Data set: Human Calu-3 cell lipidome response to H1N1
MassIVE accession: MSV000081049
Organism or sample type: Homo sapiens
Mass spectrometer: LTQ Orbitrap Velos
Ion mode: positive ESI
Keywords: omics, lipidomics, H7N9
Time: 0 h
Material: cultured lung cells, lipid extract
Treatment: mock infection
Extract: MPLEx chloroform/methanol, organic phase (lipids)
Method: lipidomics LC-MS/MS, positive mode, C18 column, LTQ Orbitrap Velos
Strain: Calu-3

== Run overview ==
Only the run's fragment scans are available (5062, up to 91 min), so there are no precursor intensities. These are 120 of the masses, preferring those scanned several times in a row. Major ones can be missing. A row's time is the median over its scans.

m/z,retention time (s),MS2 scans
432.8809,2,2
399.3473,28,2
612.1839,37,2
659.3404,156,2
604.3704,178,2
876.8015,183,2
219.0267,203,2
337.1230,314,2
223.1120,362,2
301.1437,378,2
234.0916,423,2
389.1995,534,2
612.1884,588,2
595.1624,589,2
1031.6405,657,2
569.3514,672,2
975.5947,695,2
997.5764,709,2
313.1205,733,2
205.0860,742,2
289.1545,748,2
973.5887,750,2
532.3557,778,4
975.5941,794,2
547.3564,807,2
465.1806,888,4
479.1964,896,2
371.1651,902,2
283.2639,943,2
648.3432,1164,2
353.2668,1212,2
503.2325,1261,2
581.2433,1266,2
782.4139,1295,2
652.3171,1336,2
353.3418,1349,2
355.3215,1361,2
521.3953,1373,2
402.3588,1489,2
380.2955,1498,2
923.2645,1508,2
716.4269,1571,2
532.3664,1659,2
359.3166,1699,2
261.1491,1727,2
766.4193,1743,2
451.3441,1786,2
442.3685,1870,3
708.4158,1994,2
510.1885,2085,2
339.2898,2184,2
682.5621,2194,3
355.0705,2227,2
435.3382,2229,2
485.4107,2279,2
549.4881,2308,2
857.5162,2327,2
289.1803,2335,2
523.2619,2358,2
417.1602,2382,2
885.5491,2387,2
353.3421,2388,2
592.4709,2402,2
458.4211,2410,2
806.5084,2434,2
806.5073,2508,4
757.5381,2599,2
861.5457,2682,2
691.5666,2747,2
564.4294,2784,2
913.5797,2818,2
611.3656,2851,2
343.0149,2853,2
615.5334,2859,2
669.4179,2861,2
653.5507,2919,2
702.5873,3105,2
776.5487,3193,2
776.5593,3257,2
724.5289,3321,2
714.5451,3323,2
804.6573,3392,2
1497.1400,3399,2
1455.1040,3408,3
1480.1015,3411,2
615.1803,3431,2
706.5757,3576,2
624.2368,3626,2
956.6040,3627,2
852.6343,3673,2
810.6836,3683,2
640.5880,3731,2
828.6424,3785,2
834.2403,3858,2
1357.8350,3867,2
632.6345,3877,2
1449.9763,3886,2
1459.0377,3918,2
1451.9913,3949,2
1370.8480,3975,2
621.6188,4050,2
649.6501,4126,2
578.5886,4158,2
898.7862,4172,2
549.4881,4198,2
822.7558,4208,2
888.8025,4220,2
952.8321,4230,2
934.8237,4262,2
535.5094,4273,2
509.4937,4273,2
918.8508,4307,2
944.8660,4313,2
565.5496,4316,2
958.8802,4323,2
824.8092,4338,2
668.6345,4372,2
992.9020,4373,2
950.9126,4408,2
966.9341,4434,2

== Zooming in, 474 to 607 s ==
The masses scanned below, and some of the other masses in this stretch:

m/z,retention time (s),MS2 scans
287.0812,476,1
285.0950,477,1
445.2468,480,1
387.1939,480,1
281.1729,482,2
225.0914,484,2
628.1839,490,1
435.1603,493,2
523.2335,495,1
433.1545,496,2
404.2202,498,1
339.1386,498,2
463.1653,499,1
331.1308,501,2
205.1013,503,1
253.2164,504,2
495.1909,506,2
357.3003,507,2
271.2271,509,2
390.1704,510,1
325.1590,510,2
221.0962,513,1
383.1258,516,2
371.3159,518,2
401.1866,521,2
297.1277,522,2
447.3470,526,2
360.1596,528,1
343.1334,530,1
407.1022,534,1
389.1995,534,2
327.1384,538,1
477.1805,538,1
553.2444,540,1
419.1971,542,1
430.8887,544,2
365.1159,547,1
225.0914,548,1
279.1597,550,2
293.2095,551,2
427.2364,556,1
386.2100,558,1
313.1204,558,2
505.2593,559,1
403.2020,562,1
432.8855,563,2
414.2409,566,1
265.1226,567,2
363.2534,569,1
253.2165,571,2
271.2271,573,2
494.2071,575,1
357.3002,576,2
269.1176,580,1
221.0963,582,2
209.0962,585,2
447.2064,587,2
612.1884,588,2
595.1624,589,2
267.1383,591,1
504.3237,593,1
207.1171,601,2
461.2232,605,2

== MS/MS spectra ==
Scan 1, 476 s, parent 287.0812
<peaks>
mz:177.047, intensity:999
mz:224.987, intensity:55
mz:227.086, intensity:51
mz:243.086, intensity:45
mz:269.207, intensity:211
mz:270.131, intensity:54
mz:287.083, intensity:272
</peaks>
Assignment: No formula scored well. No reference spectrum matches.

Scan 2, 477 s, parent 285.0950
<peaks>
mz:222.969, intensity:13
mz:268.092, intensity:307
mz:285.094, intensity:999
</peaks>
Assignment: Ranked ion formulas (unconfirmed): C17H17O2S+, score 0.40; C11H18NaO7+, score 0.22. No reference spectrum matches.

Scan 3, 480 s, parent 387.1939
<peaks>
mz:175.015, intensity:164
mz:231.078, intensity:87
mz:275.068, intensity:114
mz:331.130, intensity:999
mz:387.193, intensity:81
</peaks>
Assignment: Losses from the precursor: C4H8 to 331.130. Ranked ion formulas (unconfirmed): C19H32O6P+, score 0.49. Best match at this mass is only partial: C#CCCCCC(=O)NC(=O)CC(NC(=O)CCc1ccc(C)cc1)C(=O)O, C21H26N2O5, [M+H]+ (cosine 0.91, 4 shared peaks).

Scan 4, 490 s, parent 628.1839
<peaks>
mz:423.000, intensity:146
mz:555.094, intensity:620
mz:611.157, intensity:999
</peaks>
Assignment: Losses from the precursor: NH3 to 611.157. Ranked ion formulas (unconfirmed): C22H34N3O18+, score 0.70; C34H30NO11+, score 0.23. If C22H34N3O18+: assigned ions: 611.157 C22H31N2O18+, 555.094 C18H23N2O18+, 423.000 C8H11N2O18+. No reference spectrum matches.

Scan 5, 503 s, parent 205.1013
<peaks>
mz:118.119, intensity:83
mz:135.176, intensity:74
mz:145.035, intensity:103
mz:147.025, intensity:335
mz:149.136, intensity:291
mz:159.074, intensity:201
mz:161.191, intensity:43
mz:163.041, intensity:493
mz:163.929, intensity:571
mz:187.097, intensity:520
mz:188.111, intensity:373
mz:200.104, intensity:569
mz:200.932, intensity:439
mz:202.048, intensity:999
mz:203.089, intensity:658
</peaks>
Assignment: Best ion formula, uncertain: C16H13+. Another ion of the same compound would help confirm this. Much of the strong signal is not assigned to this ion.

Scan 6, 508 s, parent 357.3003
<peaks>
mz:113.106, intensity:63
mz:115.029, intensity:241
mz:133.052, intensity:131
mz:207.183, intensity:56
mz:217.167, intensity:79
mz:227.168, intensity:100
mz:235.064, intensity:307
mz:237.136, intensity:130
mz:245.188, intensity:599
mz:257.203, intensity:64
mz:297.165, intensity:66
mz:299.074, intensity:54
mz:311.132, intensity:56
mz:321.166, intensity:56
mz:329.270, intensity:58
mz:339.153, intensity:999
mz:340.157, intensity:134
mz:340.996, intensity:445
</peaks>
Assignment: Composition C21H41O4+; not identified further. A better scan would help confirm this. Much of the strong signal is not assigned to this ion.

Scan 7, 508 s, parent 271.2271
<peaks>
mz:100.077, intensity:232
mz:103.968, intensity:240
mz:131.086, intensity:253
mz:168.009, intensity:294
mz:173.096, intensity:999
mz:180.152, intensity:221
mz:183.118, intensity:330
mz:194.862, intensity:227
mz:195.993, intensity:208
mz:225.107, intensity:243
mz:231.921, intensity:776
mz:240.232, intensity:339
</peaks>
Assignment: Best ion formula, uncertain: C16H31O3+. Another ion of the same compound would help confirm this.

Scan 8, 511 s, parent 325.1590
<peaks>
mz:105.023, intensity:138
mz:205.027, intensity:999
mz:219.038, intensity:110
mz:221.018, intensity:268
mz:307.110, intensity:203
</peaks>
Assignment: Composition C24H21O+; not identified further. A better scan would help confirm this. Much of the strong signal is not assigned to this ion.

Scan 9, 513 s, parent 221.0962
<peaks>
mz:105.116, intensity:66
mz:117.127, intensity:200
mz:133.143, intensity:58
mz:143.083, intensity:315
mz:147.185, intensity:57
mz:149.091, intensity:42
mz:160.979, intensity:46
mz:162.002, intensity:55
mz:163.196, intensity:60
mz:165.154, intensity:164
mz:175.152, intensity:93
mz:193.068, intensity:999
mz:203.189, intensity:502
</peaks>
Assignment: Composition C16H13O+; not identified further. A better scan would help confirm this. Much of the strong signal is not assigned to this ion.

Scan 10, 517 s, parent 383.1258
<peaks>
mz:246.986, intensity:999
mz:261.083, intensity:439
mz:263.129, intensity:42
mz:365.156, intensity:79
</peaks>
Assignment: Best ion formula, uncertain: C23H20NaO4+. A better scan would help confirm this. Much of the strong signal is not assigned to this ion.

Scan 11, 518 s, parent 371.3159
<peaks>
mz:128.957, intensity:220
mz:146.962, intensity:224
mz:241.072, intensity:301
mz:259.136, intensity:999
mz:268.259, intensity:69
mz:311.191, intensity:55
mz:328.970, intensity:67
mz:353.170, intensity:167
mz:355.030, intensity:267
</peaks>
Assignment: Composition C22H43O4+; not identified further. A better scan would help confirm this. Much of the strong signal is not assigned to this ion.

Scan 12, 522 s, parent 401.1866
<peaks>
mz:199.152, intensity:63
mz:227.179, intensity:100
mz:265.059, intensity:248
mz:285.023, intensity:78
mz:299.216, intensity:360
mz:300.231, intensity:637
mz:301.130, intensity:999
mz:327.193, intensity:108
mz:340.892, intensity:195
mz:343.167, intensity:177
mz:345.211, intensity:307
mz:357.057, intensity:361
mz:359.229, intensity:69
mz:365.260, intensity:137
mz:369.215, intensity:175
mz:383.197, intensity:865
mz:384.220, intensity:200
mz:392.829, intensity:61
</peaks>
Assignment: Best ion formula, uncertain: C25H25N2O3+. A better scan would help confirm this. Much of the strong signal is not assigned to this ion.

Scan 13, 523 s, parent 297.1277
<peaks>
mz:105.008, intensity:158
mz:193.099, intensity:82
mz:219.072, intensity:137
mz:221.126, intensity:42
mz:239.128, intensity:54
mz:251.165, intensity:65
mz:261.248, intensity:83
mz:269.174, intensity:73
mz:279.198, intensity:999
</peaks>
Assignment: Composition C22H17O+; not identified further. A better scan would help confirm this. Much of the strong signal is not assigned to this ion.

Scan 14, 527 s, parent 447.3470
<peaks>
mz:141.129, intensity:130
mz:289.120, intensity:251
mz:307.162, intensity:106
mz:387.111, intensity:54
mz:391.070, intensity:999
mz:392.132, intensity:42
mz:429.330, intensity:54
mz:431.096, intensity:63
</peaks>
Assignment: Best ion formula, uncertain: C28H47O4+. A better scan would help confirm this. Much of the strong signal is not assigned to this ion.

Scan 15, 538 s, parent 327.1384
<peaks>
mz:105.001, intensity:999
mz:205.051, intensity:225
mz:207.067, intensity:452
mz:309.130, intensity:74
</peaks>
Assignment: Composition C23H19O2+; not identified further. A better scan would help confirm this. Much of the strong signal is not assigned to this ion.

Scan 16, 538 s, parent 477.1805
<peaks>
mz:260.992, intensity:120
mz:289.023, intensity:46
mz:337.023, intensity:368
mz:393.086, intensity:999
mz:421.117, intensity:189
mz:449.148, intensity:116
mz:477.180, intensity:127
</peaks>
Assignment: Losses from the precursor: C2H4 to 449.148, C4H8 to 421.117. Ranked ion formulas (unconfirmed): C21H33O10S+, score 0.50. The first would be C21H32O10S as [M+H]+. If C21H33O10S+: assigned product ions: 449.148 C19H29O10S+, 421.117 C17H25O10S+, 393.086 C15H21O10S+, 337.023 C11H13O10S+, 289.023 C7H13O10S+, 260.992 C5H9O10S+. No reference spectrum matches.

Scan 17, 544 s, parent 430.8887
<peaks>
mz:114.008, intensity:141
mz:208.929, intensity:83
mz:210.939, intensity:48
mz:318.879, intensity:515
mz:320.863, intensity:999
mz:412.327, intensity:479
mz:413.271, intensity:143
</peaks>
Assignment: Likely inorganic or metal-containing ion. A better scan would help confirm this.

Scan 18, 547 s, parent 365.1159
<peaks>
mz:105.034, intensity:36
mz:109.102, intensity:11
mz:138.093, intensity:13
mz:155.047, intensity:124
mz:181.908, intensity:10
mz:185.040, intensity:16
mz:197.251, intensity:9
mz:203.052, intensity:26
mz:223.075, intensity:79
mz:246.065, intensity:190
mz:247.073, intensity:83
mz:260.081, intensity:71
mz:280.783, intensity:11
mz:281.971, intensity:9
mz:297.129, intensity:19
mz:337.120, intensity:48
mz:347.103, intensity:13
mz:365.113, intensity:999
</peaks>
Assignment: Best ion formula, uncertain: C23H18NaO3+. Another ion of the same compound would help confirm this.
Assigned peaks:
- 105.034: C7H5O+
- 155.047: C9H8NaO+
- 223.075: C15H11O2+
- 246.065: C15H11NaO2+•
- 247.073: C15H12NaO2+
- 260.081: C16H13NaO2+•
- 297.129: C22H17O+ (CHNaO2 lost)
- 337.120: C22H18NaO2+ (CO lost)
- 365.113: precursor

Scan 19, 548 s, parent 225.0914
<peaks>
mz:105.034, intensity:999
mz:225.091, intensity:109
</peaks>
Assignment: C15H13O2+; most likely C15H12O2 as [M+H]+. No structure assigned.
Assigned peaks:
- 105.034: C7H5O+
- 225.091: precursor
Ranked candidates for C15H12O2 [M+H]+:
- Dibenzoylmethane, O=C(CC(=O)c1ccccc1)c1ccccc1: 29%
- phenyl-(3-phenyloxiran-2-yl)methanone, O=C(c1ccccc1)C1OC1c1ccccc1: 4%
- not listed: 67%

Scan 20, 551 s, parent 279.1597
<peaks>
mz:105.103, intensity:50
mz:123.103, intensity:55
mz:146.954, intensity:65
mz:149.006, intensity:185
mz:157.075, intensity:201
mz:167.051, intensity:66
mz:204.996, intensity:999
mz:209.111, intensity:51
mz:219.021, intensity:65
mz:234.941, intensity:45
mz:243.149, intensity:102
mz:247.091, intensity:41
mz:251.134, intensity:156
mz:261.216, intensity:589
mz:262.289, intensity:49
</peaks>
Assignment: Composition C16H23O4+; not identified further. A better scan would help confirm this. Much of the strong signal is not assigned to this ion.

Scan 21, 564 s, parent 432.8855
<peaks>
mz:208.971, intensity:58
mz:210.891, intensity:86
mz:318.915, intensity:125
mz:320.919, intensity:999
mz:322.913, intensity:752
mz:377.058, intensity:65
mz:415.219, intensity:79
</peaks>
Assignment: Likely inorganic or metal-containing ion.

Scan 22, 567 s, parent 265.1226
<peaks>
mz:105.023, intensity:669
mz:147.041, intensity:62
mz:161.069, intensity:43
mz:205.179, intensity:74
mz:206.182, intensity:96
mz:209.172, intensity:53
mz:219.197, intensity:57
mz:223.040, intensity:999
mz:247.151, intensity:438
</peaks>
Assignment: Composition C18H17O2+; not identified further. A better scan would help confirm this. Much of the strong signal is not assigned to this ion.

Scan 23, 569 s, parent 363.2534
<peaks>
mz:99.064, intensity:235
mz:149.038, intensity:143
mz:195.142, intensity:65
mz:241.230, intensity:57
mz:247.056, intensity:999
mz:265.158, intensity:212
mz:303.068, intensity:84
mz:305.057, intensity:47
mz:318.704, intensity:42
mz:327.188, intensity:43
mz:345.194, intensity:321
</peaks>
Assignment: Best ion formula, uncertain: C22H35O4+. Much of the strong signal is not assigned to this ion.

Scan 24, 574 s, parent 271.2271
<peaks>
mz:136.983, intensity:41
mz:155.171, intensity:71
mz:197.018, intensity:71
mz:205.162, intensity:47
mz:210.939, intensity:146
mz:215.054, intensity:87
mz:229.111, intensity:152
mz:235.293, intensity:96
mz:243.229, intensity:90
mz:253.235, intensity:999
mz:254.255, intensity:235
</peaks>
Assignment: Best ion formula, uncertain: C16H31O3+. Another ion of the same compound would help confirm this. Much of the strong signal is not assigned to this ion.

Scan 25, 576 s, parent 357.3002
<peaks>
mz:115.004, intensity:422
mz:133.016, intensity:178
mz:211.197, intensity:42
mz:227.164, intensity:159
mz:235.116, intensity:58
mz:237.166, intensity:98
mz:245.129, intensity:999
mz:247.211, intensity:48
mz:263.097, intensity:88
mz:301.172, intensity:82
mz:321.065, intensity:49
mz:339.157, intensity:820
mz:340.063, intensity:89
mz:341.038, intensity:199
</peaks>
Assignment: Best ion formula, uncertain: C21H41O4+. A better scan would help confirm this. Much of the strong signal is not assigned to this ion.

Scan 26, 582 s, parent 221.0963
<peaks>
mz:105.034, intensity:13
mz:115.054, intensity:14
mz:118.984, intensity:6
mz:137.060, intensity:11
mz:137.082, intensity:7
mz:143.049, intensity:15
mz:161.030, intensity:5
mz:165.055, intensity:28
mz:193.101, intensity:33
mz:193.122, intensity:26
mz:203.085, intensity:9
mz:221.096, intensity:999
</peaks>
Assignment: C16H13O+; most likely C16H12O as [M+H]+. No structure assigned. A better scan would help confirm this.
Assigned peaks:
- 105.034: C7H5O+
- 115.054: C9H7+
- 143.049: C10H7O+ (C6H6 lost)
- 193.101: C15H13+ (CO lost)
- 203.085: C16H11+ (H2O lost)
- 221.096: precursor
Ranked candidates for C16H12O [M+H]+:
- 2,5-diphenylfuran, c1ccc(-c2ccc(-c3ccccc3)o2)cc1: 42%
- not listed: 58%

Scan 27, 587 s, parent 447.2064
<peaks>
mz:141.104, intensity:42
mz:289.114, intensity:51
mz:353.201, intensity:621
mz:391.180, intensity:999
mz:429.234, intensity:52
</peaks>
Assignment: Ranked ion formulas (unconfirmed): C22H31N4O4S+, score 0.25. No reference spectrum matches.

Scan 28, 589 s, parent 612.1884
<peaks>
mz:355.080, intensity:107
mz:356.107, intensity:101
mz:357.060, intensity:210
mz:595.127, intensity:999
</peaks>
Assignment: Likely siloxane background ion. A better scan would help confirm this.

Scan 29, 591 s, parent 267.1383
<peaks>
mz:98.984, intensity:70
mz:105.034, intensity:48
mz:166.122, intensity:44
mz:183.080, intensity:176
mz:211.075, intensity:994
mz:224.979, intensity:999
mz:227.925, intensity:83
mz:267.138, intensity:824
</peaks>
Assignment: C18H19O2+; most likely C18H18O2 as [M+H]+. No structure assigned.
Assigned peaks:
- 105.034: C7H5O+
- 183.080: C13H11O+ (C5H8O lost)
- 211.075: C14H11O2+ (C4H8 lost)
- 267.138: precursor

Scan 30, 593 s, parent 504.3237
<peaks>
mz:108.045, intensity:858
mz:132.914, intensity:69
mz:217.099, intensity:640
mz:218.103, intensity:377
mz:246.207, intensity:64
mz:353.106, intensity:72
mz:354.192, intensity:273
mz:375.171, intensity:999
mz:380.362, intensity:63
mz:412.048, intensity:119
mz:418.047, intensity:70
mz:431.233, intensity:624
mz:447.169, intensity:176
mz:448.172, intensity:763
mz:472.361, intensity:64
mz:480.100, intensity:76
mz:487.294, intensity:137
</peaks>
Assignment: Best ion formula, uncertain: C29H47NO4P+.
Assigned peaks:
- 217.099: C10H18O3P+
- 375.171: C21H28O4P+
- 431.233: C25H36O4P+ (C4H11N lost)

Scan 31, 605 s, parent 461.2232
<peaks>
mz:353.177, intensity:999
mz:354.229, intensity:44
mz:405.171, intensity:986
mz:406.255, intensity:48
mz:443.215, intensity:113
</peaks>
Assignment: Ranked ion formulas (unconfirmed): C23H33N4O4S+, score 0.12. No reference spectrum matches.

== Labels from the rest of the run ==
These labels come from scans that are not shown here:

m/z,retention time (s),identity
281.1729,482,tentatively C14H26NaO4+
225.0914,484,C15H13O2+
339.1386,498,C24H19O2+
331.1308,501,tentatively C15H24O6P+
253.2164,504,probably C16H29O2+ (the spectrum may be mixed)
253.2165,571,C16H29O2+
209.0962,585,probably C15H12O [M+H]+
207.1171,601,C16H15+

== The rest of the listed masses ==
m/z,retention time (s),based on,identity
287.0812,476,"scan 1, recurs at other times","no label (perhaps background, or a peak's tail)"
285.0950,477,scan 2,no label
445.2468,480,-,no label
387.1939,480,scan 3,no label
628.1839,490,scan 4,no label
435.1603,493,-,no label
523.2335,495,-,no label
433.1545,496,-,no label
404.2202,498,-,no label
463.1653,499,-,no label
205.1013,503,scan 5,tentatively C16H13+ (the spectrum may be mixed)
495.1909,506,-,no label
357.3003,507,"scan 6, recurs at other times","probably C21H41O4+ (the spectrum may be mixed) (perhaps background, or a peak's tail)"
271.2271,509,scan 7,tentatively C16H31O3+
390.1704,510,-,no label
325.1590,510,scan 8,probably C24H21O+ (the spectrum may be mixed)
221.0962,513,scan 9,probably C16H13O+ (the spectrum may be mixed)
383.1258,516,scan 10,tentatively C23H20NaO4+ (the spectrum may be mixed)
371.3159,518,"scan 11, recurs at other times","probably C22H43O4+ (the spectrum may be mixed) (perhaps background, or a peak's tail)"
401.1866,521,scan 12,tentatively C25H25N2O3+ (the spectrum may be mixed)
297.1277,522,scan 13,probably C22H17O+ (the spectrum may be mixed)
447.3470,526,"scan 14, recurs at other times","tentatively C28H47O4+ (the spectrum may be mixed) (perhaps background, or a peak's tail)"
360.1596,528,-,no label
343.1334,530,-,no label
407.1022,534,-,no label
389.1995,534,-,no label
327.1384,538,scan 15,probably C23H19O2+ (the spectrum may be mixed)
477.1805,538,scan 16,no label
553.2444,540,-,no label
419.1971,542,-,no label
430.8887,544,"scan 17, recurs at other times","probably an inorganic or metal-containing ion (perhaps background, or a peak's tail)"
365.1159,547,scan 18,tentatively C23H18NaO3+
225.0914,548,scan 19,probably C15H12O2 [M+H]+
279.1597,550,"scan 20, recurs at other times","probably C16H23O4+ (the spectrum may be mixed) (perhaps background, or a peak's tail)"
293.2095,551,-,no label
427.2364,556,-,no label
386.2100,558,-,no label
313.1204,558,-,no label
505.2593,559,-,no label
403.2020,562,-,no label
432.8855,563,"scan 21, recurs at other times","probably an inorganic or metal-containing ion (perhaps background, or a peak's tail)"
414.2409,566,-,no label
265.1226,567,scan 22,probably C18H17O2+ (the spectrum may be mixed)
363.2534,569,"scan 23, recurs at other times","tentatively C22H35O4+ (the spectrum may be mixed) (perhaps background, or a peak's tail)"
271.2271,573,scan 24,tentatively C16H31O3+ (the spectrum may be mixed)
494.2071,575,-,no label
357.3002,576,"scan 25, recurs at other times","tentatively C21H41O4+ (the spectrum may be mixed) (perhaps background, or a peak's tail)"
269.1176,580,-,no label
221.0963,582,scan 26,probably C16H12O [M+H]+
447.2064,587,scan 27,no label
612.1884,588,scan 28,probably a siloxane background ion
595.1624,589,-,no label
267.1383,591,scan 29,probably C18H18O2 [M+H]+
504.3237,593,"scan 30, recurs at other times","tentatively C29H47NO4P+ (perhaps background, or a peak's tail)"
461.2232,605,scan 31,no label